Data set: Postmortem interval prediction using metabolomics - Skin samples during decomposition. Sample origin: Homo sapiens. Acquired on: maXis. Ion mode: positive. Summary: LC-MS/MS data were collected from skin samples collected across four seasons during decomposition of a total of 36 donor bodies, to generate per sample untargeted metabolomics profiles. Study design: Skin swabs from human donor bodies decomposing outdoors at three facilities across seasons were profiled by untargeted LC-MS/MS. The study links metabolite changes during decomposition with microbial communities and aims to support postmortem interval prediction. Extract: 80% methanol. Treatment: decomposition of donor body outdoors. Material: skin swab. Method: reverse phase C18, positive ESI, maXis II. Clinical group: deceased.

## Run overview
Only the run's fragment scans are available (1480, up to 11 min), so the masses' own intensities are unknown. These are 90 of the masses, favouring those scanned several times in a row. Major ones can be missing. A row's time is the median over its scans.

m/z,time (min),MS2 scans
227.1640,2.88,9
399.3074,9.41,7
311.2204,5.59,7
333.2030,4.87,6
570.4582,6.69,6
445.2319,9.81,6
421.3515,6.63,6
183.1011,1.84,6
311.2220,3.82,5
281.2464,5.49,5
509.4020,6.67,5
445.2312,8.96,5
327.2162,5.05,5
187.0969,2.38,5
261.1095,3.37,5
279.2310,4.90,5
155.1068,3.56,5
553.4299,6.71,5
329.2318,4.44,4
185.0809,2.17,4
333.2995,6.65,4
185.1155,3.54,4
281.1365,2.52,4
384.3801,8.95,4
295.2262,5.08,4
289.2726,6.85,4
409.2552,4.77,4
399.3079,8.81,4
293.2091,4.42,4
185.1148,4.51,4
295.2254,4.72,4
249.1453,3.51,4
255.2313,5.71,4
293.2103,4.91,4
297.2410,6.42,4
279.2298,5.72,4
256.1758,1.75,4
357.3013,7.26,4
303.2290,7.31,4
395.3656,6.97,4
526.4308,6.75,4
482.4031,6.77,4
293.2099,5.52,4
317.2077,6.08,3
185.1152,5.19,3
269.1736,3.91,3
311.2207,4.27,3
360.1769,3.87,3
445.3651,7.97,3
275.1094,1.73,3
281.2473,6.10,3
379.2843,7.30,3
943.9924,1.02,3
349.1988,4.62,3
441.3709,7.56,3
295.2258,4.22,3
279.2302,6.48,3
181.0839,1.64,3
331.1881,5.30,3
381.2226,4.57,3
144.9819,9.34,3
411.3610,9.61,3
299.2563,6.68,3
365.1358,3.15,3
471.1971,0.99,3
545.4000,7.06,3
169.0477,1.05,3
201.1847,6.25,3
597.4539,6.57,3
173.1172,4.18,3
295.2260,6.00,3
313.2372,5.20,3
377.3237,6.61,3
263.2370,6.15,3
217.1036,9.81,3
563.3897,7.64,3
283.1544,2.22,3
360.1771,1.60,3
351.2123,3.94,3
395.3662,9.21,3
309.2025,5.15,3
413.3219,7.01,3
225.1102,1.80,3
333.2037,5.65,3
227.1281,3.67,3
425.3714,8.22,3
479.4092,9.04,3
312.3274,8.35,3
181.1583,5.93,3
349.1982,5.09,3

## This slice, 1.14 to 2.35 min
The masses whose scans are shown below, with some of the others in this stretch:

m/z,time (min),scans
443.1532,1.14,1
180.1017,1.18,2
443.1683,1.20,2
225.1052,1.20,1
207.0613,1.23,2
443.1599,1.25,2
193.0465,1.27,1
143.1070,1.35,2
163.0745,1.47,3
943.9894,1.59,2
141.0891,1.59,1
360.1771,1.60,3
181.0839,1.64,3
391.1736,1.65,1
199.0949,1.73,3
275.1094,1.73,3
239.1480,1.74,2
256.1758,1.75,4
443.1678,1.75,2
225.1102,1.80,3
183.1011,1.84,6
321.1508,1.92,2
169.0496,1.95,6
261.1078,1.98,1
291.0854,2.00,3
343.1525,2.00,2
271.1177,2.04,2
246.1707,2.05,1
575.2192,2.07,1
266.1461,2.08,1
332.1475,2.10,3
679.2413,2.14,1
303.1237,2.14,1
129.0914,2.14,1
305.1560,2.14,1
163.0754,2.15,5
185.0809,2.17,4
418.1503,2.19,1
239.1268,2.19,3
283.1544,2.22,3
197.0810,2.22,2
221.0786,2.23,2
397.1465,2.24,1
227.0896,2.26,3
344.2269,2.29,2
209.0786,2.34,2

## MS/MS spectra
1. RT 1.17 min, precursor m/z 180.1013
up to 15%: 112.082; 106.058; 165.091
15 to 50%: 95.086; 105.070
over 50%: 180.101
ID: The ion is C10H14NO2+. Confidence 0.99.
Peaks: m/z 180.101 C10H14NO2+ precursor; m/z 105.070 C8H9+; m/z 95.086 C7H11+

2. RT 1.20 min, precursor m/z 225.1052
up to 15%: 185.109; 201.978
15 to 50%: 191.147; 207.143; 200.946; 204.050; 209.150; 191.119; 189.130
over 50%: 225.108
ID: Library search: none. Formula: undetermined. Precursor loses H2S to 191.119, HCl to 189.130.

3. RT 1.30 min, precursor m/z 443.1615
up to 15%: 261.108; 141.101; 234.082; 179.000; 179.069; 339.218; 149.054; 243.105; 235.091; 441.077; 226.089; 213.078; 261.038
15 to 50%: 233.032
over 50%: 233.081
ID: The ion is C22H28NaO8+. Confidence 0.98.
Peaks: m/z 261.108 C13H18NaO4+
Possible structures for C11H14O4 [2M+Na]+ (probability): Methylxanthoxylin, COc1cc(OC)c(C(C)=O)c(O)c1C 0.24; COC1=CC(=O)C(C)=C(CC(C)O)C1=O 0.03; none of these 0.73

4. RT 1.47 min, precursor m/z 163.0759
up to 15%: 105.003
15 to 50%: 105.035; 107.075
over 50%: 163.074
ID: The ion is C10H11O2+. Confidence 0.99.
Peaks: m/z 163.074 C10H11O2+ precursor; m/z 105.035 C7H5O+
Possible structures (probability): Benzoylacetone, CC(=O)CC(=O)c1ccccc1 as [M+H]+ 0.23; Allyl benzoate, C=CCOC(=O)c1ccccc1 as [M+H]+ 0.10; 3-hydroxypropyl benzoate, O=C(OCCCO)c1ccccc1 as [M+H-H2O]+ 0.09; none of these 0.58

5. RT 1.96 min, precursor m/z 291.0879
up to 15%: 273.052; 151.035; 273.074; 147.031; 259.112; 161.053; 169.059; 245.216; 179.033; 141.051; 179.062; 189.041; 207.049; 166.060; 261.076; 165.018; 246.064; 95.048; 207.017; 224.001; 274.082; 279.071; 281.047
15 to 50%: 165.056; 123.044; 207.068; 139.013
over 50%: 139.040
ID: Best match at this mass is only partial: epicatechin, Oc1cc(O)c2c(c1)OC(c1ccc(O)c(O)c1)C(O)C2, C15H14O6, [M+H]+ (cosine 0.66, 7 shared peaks). Formula: undetermined.

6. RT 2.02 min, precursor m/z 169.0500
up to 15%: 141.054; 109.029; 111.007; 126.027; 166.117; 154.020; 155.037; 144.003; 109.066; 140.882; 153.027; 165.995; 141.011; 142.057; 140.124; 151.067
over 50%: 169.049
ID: Likely formula C8H8O4 ([M+H]+, ion C8H9O4+). Confidence 0.91.
Peaks: m/z 169.049 C8H9O4+ precursor; m/z 141.054 C7H9O3+; m/z 111.007 C5H3O3+; m/z 109.029 C6H5O2+
Possible structures for C8H8O4 [M+H]+ (probability): 2,6-Dimethoxyquinone, COC1=CC(=O)C=C(OC)C1=O 0.29; (4-methoxy-6-oxocyclohexa-1,3-dien-1-yl) formate, COC1=CC=C(OC=O)C(=O)C1 0.06; none of these 0.65

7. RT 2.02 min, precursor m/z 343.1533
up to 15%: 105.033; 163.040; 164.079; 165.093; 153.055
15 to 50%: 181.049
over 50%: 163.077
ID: [M+H]+ of C20H22O5; best candidate, uncertain: Di(propylene glycol) dibenzoate, CC(COCC(C)OC(=O)c1ccccc1)OC(=O)c1ccccc1. This scan alone may not settle the call. Confidence 0.64.
Peaks: m/z 181.049 C9H9O4+; m/z 165.093 C10H13O2+; m/z 163.077 C10H11O2+; m/z 163.040 C9H7O3+; m/z 105.033 C7H5O+
Possible structures for C20H22O5 [M+H]+ (probability): Di(propylene glycol) dibenzoate, CC(COCC(C)OC(=O)c1ccccc1)OC(=O)c1ccccc1 0.64; 2-(2-benzoyloxypropoxy)propyl benzoate, CC(COC(=O)c1ccccc1)OCC(C)OC(=O)c1ccccc1 0.07; 3-(3-benzoyloxypropoxy)propyl benzoate, O=C(OCCCOCCCOC(=O)c1ccccc1)c1ccccc1 0.04; none of these 0.25

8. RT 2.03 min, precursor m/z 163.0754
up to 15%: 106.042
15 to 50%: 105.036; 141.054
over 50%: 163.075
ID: The ion is C10H11O2+. This scan alone may not settle the call.

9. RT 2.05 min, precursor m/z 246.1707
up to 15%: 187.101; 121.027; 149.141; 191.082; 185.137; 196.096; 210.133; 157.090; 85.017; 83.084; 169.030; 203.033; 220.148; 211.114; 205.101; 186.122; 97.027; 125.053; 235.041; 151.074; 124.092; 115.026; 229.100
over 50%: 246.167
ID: Tentative composition C12H24NO4+. This scan alone may not settle the call.

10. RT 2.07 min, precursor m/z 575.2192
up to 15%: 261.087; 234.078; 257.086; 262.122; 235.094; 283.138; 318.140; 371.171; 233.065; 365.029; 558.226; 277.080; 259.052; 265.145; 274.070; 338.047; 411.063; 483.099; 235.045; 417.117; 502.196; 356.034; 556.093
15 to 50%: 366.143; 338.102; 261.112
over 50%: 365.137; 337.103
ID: Likely formula C31H36O9 ([M+Na]+, ion C31H36NaO9+). Confidence 0.75.
Peaks: m/z 337.103 C18H18NaO5+; m/z 283.138 C11H23O8+; m/z 265.145 C15H21O4+; m/z 261.087 C16H14NaO2+; m/z 257.086 C8H17O9+; m/z 235.094 C11H16NaO4+

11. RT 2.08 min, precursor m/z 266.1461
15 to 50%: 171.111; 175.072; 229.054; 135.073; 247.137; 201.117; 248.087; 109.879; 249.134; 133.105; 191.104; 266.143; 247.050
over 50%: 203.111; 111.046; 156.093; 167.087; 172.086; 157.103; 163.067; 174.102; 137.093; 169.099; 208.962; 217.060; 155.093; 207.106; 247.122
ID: Tentative composition C15H21O4+. What was isolated is the M+1 isotope of that ion.

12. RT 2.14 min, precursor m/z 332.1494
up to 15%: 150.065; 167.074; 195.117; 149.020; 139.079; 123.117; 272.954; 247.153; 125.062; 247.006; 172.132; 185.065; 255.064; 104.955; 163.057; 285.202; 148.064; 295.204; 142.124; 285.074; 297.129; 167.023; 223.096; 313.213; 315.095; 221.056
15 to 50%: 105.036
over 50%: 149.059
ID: The ion is C18H22NO5+. This scan alone may not settle the call. Confidence 0.91.
Peaks: m/z 255.064 C15H11O4+; m/z 223.096 C12H15O4+; m/z 195.117 C15H15+; m/z 149.059 C9H9O2+; m/z 142.124 C8H16NO+; m/z 123.117 C9H15+

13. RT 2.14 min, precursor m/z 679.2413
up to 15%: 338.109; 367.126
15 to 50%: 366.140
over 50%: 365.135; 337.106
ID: Tentative composition C35H35N8O5S+. This scan alone may not settle the call. Confidence 0.69.
Possible structures for C35H34N8O5S [M+H]+ (probability): [C-]#[N+]C(=Cc1cc2c(s1)-c1ccc(N(C)CCOC(=O)NCc3ccc(COc4nc(N)nc5nc[nH]c45)cc3)cc1C2(C)C)C(=O)OC 0.24; COC(=O)C(C#N)=Cc1cc2c(s1)-c1ccc(N(C)CCOC(=O)NCc3ccc(COc4nc(N)nc5nc[nH]c45)cc3)cc1C2(C)C 0.07; none of these 0.69

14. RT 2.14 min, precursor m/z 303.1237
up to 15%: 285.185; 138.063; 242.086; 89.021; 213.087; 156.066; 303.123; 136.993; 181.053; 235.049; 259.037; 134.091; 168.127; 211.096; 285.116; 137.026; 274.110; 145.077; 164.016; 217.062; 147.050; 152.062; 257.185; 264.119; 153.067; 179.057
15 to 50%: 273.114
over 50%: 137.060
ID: Likely formula C17H18O5 ([M+H]+, ion C17H19O5+). This scan alone may not settle the call. Confidence 0.78.
Peaks: m/z 303.123 C17H19O5+ precursor; m/z 273.114 C16H17O4+; m/z 211.096 C11H15O4+; m/z 137.060 C8H9O2+

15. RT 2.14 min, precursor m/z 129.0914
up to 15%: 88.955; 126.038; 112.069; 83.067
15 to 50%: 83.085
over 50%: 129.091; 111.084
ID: Likely formula C7H12O2 ([M+H]+, ion C7H13O2+).

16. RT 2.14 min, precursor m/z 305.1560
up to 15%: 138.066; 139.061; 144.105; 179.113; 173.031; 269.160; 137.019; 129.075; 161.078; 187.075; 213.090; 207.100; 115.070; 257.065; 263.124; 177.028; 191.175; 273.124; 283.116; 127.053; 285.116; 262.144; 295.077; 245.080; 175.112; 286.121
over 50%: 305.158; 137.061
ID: Likely formula C12H26O7 ([M+Na]+, ion C12H26NaO7+). This ion alone may not settle the call. Confidence 0.81.
Peaks: m/z 305.158 C12H26NaO7+ precursor; m/z 269.160 C11H25O7+; m/z 139.061 C4H11O5+; m/z 137.061 C8H9O2+

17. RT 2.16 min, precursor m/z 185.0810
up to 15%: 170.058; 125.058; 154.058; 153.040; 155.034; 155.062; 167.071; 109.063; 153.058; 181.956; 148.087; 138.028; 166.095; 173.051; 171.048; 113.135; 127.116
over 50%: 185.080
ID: Likely formula C9H12O4 ([M+H]+, ion C9H13O4+).

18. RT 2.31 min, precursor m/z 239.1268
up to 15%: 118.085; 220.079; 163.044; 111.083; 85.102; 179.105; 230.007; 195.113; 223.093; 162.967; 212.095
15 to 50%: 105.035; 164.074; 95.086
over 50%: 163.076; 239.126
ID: Likely formula C13H18O4 ([M+H]+, ion C13H19O4+). This scan alone may not settle the call. Confidence 0.93.
Peaks: m/z 239.126 C13H19O4+ precursor; m/z 179.105 C11H15O2+; m/z 163.076 C10H11O2+; m/z 105.035 C7H5O+; m/z 95.086 C7H11+; m/z 85.102 C6H13+

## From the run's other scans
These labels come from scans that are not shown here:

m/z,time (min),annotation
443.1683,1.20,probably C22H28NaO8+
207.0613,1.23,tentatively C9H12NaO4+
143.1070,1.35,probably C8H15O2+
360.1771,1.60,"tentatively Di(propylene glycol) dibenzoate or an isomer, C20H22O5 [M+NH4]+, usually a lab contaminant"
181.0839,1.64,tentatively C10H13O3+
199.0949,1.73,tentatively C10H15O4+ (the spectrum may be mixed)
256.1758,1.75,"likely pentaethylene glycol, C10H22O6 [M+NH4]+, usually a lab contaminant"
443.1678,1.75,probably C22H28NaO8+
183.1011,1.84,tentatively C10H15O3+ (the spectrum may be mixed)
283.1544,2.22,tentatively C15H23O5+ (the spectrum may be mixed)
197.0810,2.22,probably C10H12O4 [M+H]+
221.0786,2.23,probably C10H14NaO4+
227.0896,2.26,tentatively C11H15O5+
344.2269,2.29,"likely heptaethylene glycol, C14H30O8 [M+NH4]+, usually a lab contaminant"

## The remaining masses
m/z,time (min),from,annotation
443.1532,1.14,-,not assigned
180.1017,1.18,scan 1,C10H14NO2+
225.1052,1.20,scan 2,not assigned
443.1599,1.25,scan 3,C22H28NaO8+
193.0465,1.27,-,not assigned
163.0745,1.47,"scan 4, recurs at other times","C10H11O2+ (perhaps background, or a peak's tail)"
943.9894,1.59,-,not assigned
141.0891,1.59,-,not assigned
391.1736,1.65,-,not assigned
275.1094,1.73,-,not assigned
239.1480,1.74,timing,"probably [M+H]+ of the molecule that gives 256.1758 (likely pentaethylene glycol), usually a lab contaminant"
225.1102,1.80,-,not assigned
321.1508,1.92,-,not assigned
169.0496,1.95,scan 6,probably C8H8O4 [M+H]+
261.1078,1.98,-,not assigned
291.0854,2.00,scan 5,not assigned
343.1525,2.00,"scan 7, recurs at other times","tentatively Di(propylene glycol) dibenzoate, C20H22O5 [M+H]+, usually a lab contaminant (perhaps background, or a peak's tail)"
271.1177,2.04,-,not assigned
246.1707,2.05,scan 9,tentatively C12H24NO4+
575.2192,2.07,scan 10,probably C31H36O9 [M+Na]+
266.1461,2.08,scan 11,perhaps an isotope peak of C15H21O4+
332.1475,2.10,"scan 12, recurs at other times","probably C18H22NO5+ (perhaps background, or a peak's tail)"
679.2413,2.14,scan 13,tentatively C35H35N8O5S+
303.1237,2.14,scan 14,probably C17H18O5 [M+H]+
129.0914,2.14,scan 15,probably C7H12O2 [M+H]+
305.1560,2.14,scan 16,probably C12H26O7 [M+Na]+
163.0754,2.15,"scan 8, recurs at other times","probably C10H11O2+ (perhaps background, or a peak's tail)"
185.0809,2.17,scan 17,probably C9H12O4 [M+H]+
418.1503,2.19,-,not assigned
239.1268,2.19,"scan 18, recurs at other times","probably C13H18O4 [M+H]+ (perhaps background, or a peak's tail)"
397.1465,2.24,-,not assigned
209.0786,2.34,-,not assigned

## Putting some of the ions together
- At 1.75 min, 2 masses probably come from one molecule, likely pentaethylene glycol (C10H22O6), usually a lab contaminant: 256.1758 [M+NH4]+ and 239.1480 [M+H]+.